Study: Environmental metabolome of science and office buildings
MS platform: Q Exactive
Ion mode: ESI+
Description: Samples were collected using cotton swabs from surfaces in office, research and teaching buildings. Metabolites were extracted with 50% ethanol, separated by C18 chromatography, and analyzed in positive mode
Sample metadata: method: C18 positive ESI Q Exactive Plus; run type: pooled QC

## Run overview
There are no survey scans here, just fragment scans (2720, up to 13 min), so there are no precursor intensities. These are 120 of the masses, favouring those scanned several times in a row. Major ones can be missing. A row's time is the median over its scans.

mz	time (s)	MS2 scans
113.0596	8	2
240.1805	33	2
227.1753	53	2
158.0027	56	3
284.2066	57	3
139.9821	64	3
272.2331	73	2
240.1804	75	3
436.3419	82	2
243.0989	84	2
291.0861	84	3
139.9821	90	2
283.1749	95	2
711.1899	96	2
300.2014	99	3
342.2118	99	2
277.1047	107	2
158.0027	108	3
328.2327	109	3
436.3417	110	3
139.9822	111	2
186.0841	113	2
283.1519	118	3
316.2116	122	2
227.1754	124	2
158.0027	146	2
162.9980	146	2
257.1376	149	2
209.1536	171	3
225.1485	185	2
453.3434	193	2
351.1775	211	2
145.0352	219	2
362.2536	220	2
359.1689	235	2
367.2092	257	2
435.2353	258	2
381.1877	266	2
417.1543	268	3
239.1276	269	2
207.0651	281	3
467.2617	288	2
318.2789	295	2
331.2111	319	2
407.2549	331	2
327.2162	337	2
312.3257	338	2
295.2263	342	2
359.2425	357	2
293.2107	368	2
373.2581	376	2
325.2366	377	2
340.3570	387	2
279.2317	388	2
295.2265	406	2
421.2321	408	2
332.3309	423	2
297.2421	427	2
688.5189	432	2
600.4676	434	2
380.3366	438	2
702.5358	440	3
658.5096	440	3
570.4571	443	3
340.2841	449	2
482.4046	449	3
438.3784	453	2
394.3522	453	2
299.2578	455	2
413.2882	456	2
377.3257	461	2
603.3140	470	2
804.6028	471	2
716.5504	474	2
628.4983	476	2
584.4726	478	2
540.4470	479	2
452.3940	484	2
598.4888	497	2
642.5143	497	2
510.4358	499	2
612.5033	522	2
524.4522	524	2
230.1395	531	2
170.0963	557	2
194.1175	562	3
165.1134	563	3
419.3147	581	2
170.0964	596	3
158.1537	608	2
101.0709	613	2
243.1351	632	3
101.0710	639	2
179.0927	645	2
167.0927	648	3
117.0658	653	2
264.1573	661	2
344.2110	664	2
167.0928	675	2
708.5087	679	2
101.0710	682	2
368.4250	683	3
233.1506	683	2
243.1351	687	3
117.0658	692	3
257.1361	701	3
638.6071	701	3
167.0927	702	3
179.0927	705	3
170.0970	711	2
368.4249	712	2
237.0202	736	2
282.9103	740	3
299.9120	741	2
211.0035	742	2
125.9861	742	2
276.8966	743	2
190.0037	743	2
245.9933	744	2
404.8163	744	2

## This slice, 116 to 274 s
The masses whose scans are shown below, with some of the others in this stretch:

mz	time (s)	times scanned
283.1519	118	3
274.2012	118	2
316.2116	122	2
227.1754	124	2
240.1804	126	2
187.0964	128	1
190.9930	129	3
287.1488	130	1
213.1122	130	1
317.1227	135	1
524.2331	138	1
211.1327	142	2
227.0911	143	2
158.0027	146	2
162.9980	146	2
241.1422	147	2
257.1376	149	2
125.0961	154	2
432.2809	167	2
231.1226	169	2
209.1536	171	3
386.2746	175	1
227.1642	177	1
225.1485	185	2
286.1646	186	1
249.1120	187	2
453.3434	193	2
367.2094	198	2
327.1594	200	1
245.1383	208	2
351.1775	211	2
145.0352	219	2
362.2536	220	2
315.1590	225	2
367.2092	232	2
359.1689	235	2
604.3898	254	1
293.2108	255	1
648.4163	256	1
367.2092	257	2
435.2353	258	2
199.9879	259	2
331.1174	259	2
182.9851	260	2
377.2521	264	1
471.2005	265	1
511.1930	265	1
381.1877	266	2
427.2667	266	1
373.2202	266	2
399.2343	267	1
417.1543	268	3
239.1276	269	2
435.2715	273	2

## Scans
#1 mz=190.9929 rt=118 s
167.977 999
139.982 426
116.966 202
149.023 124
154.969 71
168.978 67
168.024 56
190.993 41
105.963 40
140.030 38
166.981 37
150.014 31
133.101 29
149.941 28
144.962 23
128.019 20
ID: Reads as inorganic or metal-containing ion.

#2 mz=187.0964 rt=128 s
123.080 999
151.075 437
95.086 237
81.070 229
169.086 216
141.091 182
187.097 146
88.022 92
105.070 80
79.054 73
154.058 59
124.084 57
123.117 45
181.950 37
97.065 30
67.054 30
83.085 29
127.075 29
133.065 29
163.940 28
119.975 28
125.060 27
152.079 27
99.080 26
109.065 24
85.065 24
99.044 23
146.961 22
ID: The ion is C9H15O4+.
Peak formulas, by exact mass:
187.097: precursor
169.086: C9H13O3+ (loss of H2O)
151.075: C9H11O2+ (loss of 2 H2O)
141.091: C8H13O2+ (loss of CH2O2)
123.080: C8H11O+ (loss of CH2O2 + H2O)
105.070: C8H9+
95.086: C7H11+ (loss of C2H4O4)
81.070: C6H9+
79.054: C6H7+

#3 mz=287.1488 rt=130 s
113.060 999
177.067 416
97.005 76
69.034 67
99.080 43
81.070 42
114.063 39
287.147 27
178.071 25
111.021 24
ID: The ion is C14H23O6+. This ion alone may not settle the call.
Peak formulas, by exact mass:
287.147: precursor
113.060: C6H9O2+
99.080: C6H11O+
81.070: C6H9+
69.034: C4H5O+

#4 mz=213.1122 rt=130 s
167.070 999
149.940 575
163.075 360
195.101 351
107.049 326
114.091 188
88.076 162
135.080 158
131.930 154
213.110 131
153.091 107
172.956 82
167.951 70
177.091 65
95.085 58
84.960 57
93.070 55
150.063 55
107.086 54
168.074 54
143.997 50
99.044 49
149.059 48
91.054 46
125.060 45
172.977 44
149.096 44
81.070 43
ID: C11H17O4+; most likely C11H16O4 as [M+H]+. No structure assigned.
Peak formulas, by exact mass:
213.110: precursor
195.101: C11H15O3+ (loss of H2O)
177.091: C11H13O2+ (loss of 2 H2O)
167.070: C9H11O3+ (loss of C2H6O)
163.075: C10H11O2+
153.091: C9H13O2+ (loss of C2H4O2)
149.096: C10H13O+ (loss of CH2O2 + H2O)
149.059: C9H9O2+
135.080: C9H11O+ (loss of C2H6O3)
125.060: C7H9O2+ (loss of C4H8O2)
107.086: C8H11+
107.049: C7H7O+
99.044: C5H7O2+
95.085: C7H11+
93.070: C7H9+
91.054: C7H7+
81.070: C6H9+

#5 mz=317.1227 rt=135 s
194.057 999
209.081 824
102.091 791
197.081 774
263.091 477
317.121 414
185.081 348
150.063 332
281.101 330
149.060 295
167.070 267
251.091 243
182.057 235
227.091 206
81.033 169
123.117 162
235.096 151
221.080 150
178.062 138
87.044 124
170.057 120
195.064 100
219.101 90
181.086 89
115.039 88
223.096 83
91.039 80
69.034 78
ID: C14H21O8+; most likely C14H20O8 as [M+H]+. No structure assigned.
Peak formulas, by exact mass:
317.121: precursor
281.101: C14H17O6+ (loss of 2 H2O)
263.091: C14H15O5+ (loss of 3 H2O)
251.091: C13H15O5+
235.096: C13H15O4+
227.091: C11H15O5+ (loss of C3H6O3)
223.096: C12H15O4+ (loss of C2H6O4)
221.080: C12H13O4+
219.101: C13H15O3+
209.081: C11H13O4+
197.081: C10H13O4+
194.057: C10H10O4+•
185.081: C9H13O4+
182.057: C9H10O4+•
181.086: C10H13O3+
178.062: C10H10O3+•
170.057: C8H10O4+•
167.070: C9H11O3+
149.060: C9H9O2+
123.117: C9H15+
115.039: C5H7O3+
91.039: C3H7O3+
87.044: C4H7O2+
81.033: C5H5O+
69.034: C4H5O+

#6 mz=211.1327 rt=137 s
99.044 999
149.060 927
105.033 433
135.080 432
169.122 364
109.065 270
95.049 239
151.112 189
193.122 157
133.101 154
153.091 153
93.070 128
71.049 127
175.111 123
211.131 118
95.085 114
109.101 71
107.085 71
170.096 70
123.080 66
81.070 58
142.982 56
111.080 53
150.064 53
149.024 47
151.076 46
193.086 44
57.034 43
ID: The ion is C12H19O3+.
Peak formulas, by exact mass:
211.131: precursor
193.122: C12H17O2+ (loss of H2O)
175.111: C12H15O+ (loss of 2 H2O)
169.122: C10H17O2+ (loss of C2H2O)
153.091: C9H13O2+ (loss of C3H6O)
151.112: C10H15O+ (loss of C2H4O2)
151.076: C9H11O2+ (loss of C3H8O)
149.060: C9H9O2+
135.080: C9H11O+ (loss of C3H8O2)
133.101: C10H13+ (loss of C2H6O3)
123.080: C8H11O+ (loss of C4H8O2)
111.080: C7H11O+
109.101: C8H13+
109.065: C7H9O+
107.085: C8H11+
105.033: C7H5O+
99.044: C5H7O2+
95.085: C7H11+
95.049: C6H7O+
93.070: C7H9+
81.070: C6H9+
71.049: C4H7O+
57.034: C3H5O+

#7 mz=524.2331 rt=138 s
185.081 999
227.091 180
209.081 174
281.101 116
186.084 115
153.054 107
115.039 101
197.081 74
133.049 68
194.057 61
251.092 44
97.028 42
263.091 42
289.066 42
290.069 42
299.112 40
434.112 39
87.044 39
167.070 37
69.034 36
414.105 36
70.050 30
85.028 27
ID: C22H38NO13+; most likely C22H34O13 as [M+NH4]+. No structure assigned. Likely class: Organooxygen compounds.
Peak formulas, by exact mass:
299.112: C14H19O7+
281.101: C14H17O6+
263.091: C14H15O5+
251.092: C13H15O5+
227.091: C11H15O5+
209.081: C11H13O4+
197.081: C10H13O4+
185.081: C9H13O4+
153.054: C8H9O3+
133.049: C5H9O4+
115.039: C5H7O3+
97.028: C5H5O2+

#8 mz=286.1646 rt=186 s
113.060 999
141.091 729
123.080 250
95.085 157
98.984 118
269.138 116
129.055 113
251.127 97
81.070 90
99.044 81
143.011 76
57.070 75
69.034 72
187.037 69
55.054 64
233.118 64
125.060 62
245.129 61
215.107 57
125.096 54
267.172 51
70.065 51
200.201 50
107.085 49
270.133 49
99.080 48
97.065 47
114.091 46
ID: The ion is C14H24NO5+.
Peak formulas, by exact mass:
270.133: C13H20NO5+ (loss of CH4)
269.138: C14H21O5+ (loss of NH3)
251.127: C14H19O4+ (loss of H2O + NH3)
233.118: C14H17O3+ (loss of 2 H2O + NH3)
215.107: C14H15O2+
141.091: C8H13O2+
129.055: C6H9O3+
125.096: C8H13O+
125.060: C7H9O2+
123.080: C8H11O+
113.060: C6H9O2+
107.085: C8H11+
99.080: C6H11O+
99.044: C5H7O2+
97.065: C6H9O+
95.085: C7H11+
81.070: C6H9+
69.034: C4H5O+
57.070: C4H9+
55.054: C4H7+

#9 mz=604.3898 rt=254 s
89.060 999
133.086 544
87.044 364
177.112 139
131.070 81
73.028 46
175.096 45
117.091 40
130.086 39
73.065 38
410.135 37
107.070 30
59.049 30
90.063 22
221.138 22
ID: C27H58NO13+; most likely C27H54O13 as [M+NH4]+. No structure assigned.
Peak formulas, by exact mass:
177.112: C8H17O4+
175.096: C8H15O4+
133.086: C6H13O3+
131.070: C6H11O3+
117.091: C6H13O2+
89.060: C4H9O2+
87.044: C4H7O2+
73.028: C3H5O2+
Candidates for C27H54O13 [M+NH4]+, with the chance of each:
CC(C)(C)OC(=O)CCOCCOCCOCCOCCOCCOCCOCCOCCOCCOCCO: 0.29
C=CCOCCOCCOCCOCCOCCOCCOCCOCCOCCOCCOCCOCCO: 0.14
COC(=O)CCOCCOCCOCCOCCOCCOCCOCCOCCOCCOCCOC(C)C: 0.08
other: 0.49

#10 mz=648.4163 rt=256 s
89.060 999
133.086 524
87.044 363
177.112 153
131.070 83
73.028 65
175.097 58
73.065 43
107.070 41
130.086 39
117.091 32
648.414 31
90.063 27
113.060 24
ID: C29H62NO14+; most likely C29H58O14 as [M+NH4]+. No structure assigned.
Peak formulas, by exact mass:
648.414: precursor
177.112: C8H17O4+
175.097: C8H15O4+
133.086: C6H13O3+
131.070: C6H11O3+
107.070: C4H11O3+
89.060: C4H9O2+
87.044: C4H7O2+
73.065: C4H9O+
73.028: C3H5O2+
Candidates for C29H58O14 [M+NH4]+, with the chance of each:
COC(=O)CCOCCOCCOCCOCCOCCOCCOCCOCCOCCOCCOCCOC(C)C: 0.24
C=CCOCCOCCOCCOCCOCCOCCOCCOCCOCCOCCOCCOCCOCCO: 0.20
CC(C)(C)OC(=O)CCOCCOCCOCCOCCOCCOCCOCCOCCOCCOCCOCCO: 0.07
other: 0.49

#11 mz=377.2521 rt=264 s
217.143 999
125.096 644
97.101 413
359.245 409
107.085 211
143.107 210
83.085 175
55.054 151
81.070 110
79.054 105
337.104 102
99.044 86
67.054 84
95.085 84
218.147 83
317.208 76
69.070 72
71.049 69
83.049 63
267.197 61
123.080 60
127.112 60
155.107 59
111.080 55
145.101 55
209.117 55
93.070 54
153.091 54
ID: Ion formula probably C19H37O7+.
Peak formulas, by exact mass:
217.143: C11H21O4+
155.107: C9H15O2+
153.091: C9H13O2+
145.101: C11H13+
143.107: C8H15O2+
127.112: C8H15O+
125.096: C8H13O+
123.080: C8H11O+
111.080: C7H11O+
107.085: C8H11+
99.044: C5H7O2+
97.101: C7H13+
95.085: C7H11+
93.070: C7H9+
83.085: C6H11+
83.049: C5H7O+
81.070: C6H9+
79.054: C6H7+
71.049: C4H7O+
69.070: C5H9+
67.054: C5H7+
55.054: C4H7+

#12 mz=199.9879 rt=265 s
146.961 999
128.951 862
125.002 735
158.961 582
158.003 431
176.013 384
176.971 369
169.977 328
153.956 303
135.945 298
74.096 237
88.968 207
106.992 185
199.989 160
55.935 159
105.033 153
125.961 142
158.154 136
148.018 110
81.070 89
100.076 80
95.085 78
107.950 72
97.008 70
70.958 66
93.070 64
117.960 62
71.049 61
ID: Likely iron adduct ion: FeC5H8N2O3+.

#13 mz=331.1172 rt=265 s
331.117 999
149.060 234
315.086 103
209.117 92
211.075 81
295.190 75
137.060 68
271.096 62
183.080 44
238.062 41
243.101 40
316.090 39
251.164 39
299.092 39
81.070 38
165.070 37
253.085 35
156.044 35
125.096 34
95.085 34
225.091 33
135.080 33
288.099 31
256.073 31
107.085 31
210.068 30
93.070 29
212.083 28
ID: C18H19O6+; most likely C18H18O6 as [M+H]+. No structure assigned.
Peak formulas, by exact mass:
331.117: precursor
315.086: C17H15O6+ (loss of CH4)
299.092: C17H15O5+ (loss of CH4O)
288.099: C16H16O5+•
271.096: C16H15O4+ (loss of C2H4O2)
256.073: C15H12O4+•
253.085: C16H13O3+ (loss of C2H6O3)
243.101: C15H15O3+ (loss of C3H4O3)
238.062: C15H10O3+•
225.091: C15H13O2+
212.083: C14H12O2+•
211.075: C14H11O2+
210.068: C14H10O2+•
183.080: C13H11O+
165.070: C13H9+
149.060: C9H9O2+
137.060: C8H9O2+
135.080: C9H11O+
125.096: C8H13O+
107.085: C8H11+
95.085: C7H11+
93.070: C7H9+
81.070: C6H9+

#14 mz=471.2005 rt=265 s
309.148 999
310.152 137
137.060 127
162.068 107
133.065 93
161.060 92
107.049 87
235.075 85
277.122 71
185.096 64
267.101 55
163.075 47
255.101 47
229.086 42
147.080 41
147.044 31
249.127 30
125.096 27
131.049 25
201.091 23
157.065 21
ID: Ion formula probably C26H31O8+.
Peak formulas, by exact mass:
309.148: C20H21O3+
277.122: C19H17O2+
267.101: C17H15O3+
255.101: C16H15O3+
235.075: C16H11O2+
229.086: C14H13O3+
185.096: C13H13O+
163.075: C10H11O2+
162.068: C10H10O2+•
161.060: C10H9O2+
147.080: C10H11O+
137.060: C8H9O2+
133.065: C9H9O+
107.049: C7H7O+

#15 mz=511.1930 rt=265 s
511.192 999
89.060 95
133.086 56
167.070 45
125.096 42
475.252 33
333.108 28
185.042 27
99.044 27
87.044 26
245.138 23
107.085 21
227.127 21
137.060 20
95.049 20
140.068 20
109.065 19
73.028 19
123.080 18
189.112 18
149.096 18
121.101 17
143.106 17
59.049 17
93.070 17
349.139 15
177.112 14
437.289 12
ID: C26H32NaO9+; most likely C26H32O9 as [M+Na]+. No structure assigned. This ion alone may not settle the call.
Peak formulas, by exact mass:
511.192: precursor
245.138: C12H21O5+
227.127: C12H19O4+
189.112: C9H17O4+
185.042: C6H10NaO5+
177.112: C8H17O4+
167.070: C9H11O3+
149.096: C10H13O+
143.106: C8H15O2+
137.060: C8H9O2+
133.086: C6H13O3+
125.096: C8H13O+
123.080: C8H11O+
121.101: C9H13+
109.065: C7H9O+
107.085: C8H11+
99.044: C5H7O2+
95.049: C6H7O+
93.070: C7H9+
89.060: C4H9O2+
87.044: C4H7O2+
73.028: C3H5O2+
59.049: C3H7O+

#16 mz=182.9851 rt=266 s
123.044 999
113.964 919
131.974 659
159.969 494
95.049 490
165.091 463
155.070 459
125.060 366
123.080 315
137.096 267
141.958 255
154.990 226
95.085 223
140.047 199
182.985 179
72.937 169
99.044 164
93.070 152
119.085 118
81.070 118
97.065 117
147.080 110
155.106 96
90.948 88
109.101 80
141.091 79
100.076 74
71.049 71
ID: Likely iron adduct ion: FeC5H7N2O2+.

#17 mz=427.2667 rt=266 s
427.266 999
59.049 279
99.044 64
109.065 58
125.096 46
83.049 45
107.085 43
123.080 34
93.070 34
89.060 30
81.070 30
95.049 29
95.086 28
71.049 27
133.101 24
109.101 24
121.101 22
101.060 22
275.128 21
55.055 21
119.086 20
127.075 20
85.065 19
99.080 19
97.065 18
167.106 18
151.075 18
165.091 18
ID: Low-mass fragments fit 133.101 C10H13+, 127.075 C7H11O2+, 125.096 C8H13O+, 123.080 C8H11O+, 121.101 C9H13+, 119.086 C9H11+, 109.101 C8H13+, 109.065 C7H9O+, 107.085 C8H11+, 101.060 C5H9O2+, 99.080 C6H11O+, 99.044 C5H7O2+, 97.065 C6H9O+, 95.086 C7H11+, 95.049 C6H7O+, 93.070 C7H9+, 89.060 C4H9O2+, 85.065 C5H9O+, 83.049 C5H7O+, 81.070 C6H9+, 71.049 C4H7O+, 59.049 C3H7O+, 55.055 C4H7+. Tentative formulas, best first: C21H40NaO7+, score 0.08.

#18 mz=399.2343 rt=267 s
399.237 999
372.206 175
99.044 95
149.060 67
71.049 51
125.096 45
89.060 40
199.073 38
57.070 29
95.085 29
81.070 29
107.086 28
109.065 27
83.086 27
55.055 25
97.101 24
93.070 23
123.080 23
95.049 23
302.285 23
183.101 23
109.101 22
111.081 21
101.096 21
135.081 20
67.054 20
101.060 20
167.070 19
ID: C19H36NaO7+; most likely C19H36O7 as [M+Na]+. No structure assigned. A better scan would help confirm this.
Peak formulas, by exact mass:
399.237: precursor
183.101: C10H15O3+
167.070: C9H11O3+
149.060: C9H9O2+
135.081: C9H11O+
125.096: C8H13O+
123.080: C8H11O+
111.081: C7H11O+
109.101: C8H13+
109.065: C7H9O+
107.086: C8H11+
101.096: C6H13O+
101.060: C5H9O2+
99.044: C5H7O2+
97.101: C7H13+
95.085: C7H11+
95.049: C6H7O+
93.070: C7H9+
89.060: C4H9O2+
83.086: C6H11+
81.070: C6H9+
71.049: C4H7O+
67.054: C5H7+
57.070: C4H9+
55.055: C4H7+

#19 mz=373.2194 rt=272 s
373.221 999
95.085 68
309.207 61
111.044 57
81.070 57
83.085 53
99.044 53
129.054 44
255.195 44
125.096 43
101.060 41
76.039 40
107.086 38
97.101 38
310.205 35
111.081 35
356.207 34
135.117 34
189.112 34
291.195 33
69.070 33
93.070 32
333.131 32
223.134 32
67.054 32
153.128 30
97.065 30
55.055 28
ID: Ion formula probably C17H34NaO7+. This ion alone may not settle the call.
Peak formulas, by exact mass:
373.221: precursor
255.195: C15H27O3+
189.112: C9H17O4+
153.128: C10H17O+
135.117: C10H15+
129.054: C6H9O3+
125.096: C8H13O+
111.081: C7H11O+
111.044: C6H7O2+
107.086: C8H11+
101.060: C5H9O2+
99.044: C5H7O2+
97.101: C7H13+
97.065: C6H9O+
95.085: C7H11+
93.070: C7H9+
83.085: C6H11+
81.070: C6H9+
69.070: C5H9+
67.054: C5H7+
55.055: C4H7+

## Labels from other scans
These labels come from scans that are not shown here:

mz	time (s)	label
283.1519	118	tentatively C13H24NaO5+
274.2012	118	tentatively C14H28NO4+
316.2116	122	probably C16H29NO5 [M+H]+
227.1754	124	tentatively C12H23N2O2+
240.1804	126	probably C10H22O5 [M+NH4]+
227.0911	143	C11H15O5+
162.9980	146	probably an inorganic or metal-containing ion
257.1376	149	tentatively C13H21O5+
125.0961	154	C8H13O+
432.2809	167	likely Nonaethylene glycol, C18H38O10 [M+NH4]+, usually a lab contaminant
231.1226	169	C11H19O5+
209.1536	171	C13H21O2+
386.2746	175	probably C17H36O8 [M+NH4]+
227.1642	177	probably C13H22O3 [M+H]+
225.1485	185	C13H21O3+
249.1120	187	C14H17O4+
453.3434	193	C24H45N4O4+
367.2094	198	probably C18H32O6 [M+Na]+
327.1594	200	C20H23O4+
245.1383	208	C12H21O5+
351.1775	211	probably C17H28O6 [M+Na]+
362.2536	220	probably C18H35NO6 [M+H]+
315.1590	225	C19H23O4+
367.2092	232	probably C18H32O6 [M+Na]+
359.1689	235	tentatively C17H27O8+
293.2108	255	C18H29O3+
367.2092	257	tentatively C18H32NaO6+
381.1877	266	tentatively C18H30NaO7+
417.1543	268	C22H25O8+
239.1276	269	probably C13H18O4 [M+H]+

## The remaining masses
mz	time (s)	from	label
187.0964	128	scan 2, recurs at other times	C9H15O4+ (perhaps background, or a peak's tail)
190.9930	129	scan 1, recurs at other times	probably an inorganic or metal-containing ion (perhaps background, or a peak's tail)
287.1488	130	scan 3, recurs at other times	probably C14H23O6+ (perhaps background, or a peak's tail)
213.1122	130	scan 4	probably C11H16O4 [M+H]+
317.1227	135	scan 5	probably C14H20O8 [M+H]+
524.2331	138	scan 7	probably C22H34O13 [M+NH4]+
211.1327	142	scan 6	C12H19O3+
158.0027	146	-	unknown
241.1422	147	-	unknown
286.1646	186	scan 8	C14H24NO5+
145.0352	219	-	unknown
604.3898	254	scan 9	probably C27H54O13 [M+NH4]+, in a PEG-type series, so probably a contaminant
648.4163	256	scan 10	probably C29H58O14 [M+NH4]+, in a PEG-type series, so probably a contaminant
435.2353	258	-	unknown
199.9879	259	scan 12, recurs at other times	probably an iron adduct ion (perhaps background, or a peak's tail)
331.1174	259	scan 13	probably C18H18O6 [M+H]+
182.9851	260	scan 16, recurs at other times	probably an iron adduct ion (perhaps background, or a peak's tail)
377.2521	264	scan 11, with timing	probably [M+H]+ of the molecule that gives 399.2343 (C19H36O7)
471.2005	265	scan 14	tentatively C26H31O8+
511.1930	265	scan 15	probably C26H32O9 [M+Na]+
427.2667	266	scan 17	unknown
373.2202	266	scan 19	tentatively C17H34NaO7+
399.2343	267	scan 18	probably C19H36O7 [M+Na]+
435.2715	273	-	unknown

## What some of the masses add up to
- At 267 s, 2 masses probably come from one molecule, C19H36O7: 399.2343 [M+Na]+ and 377.2521 [M+H]+.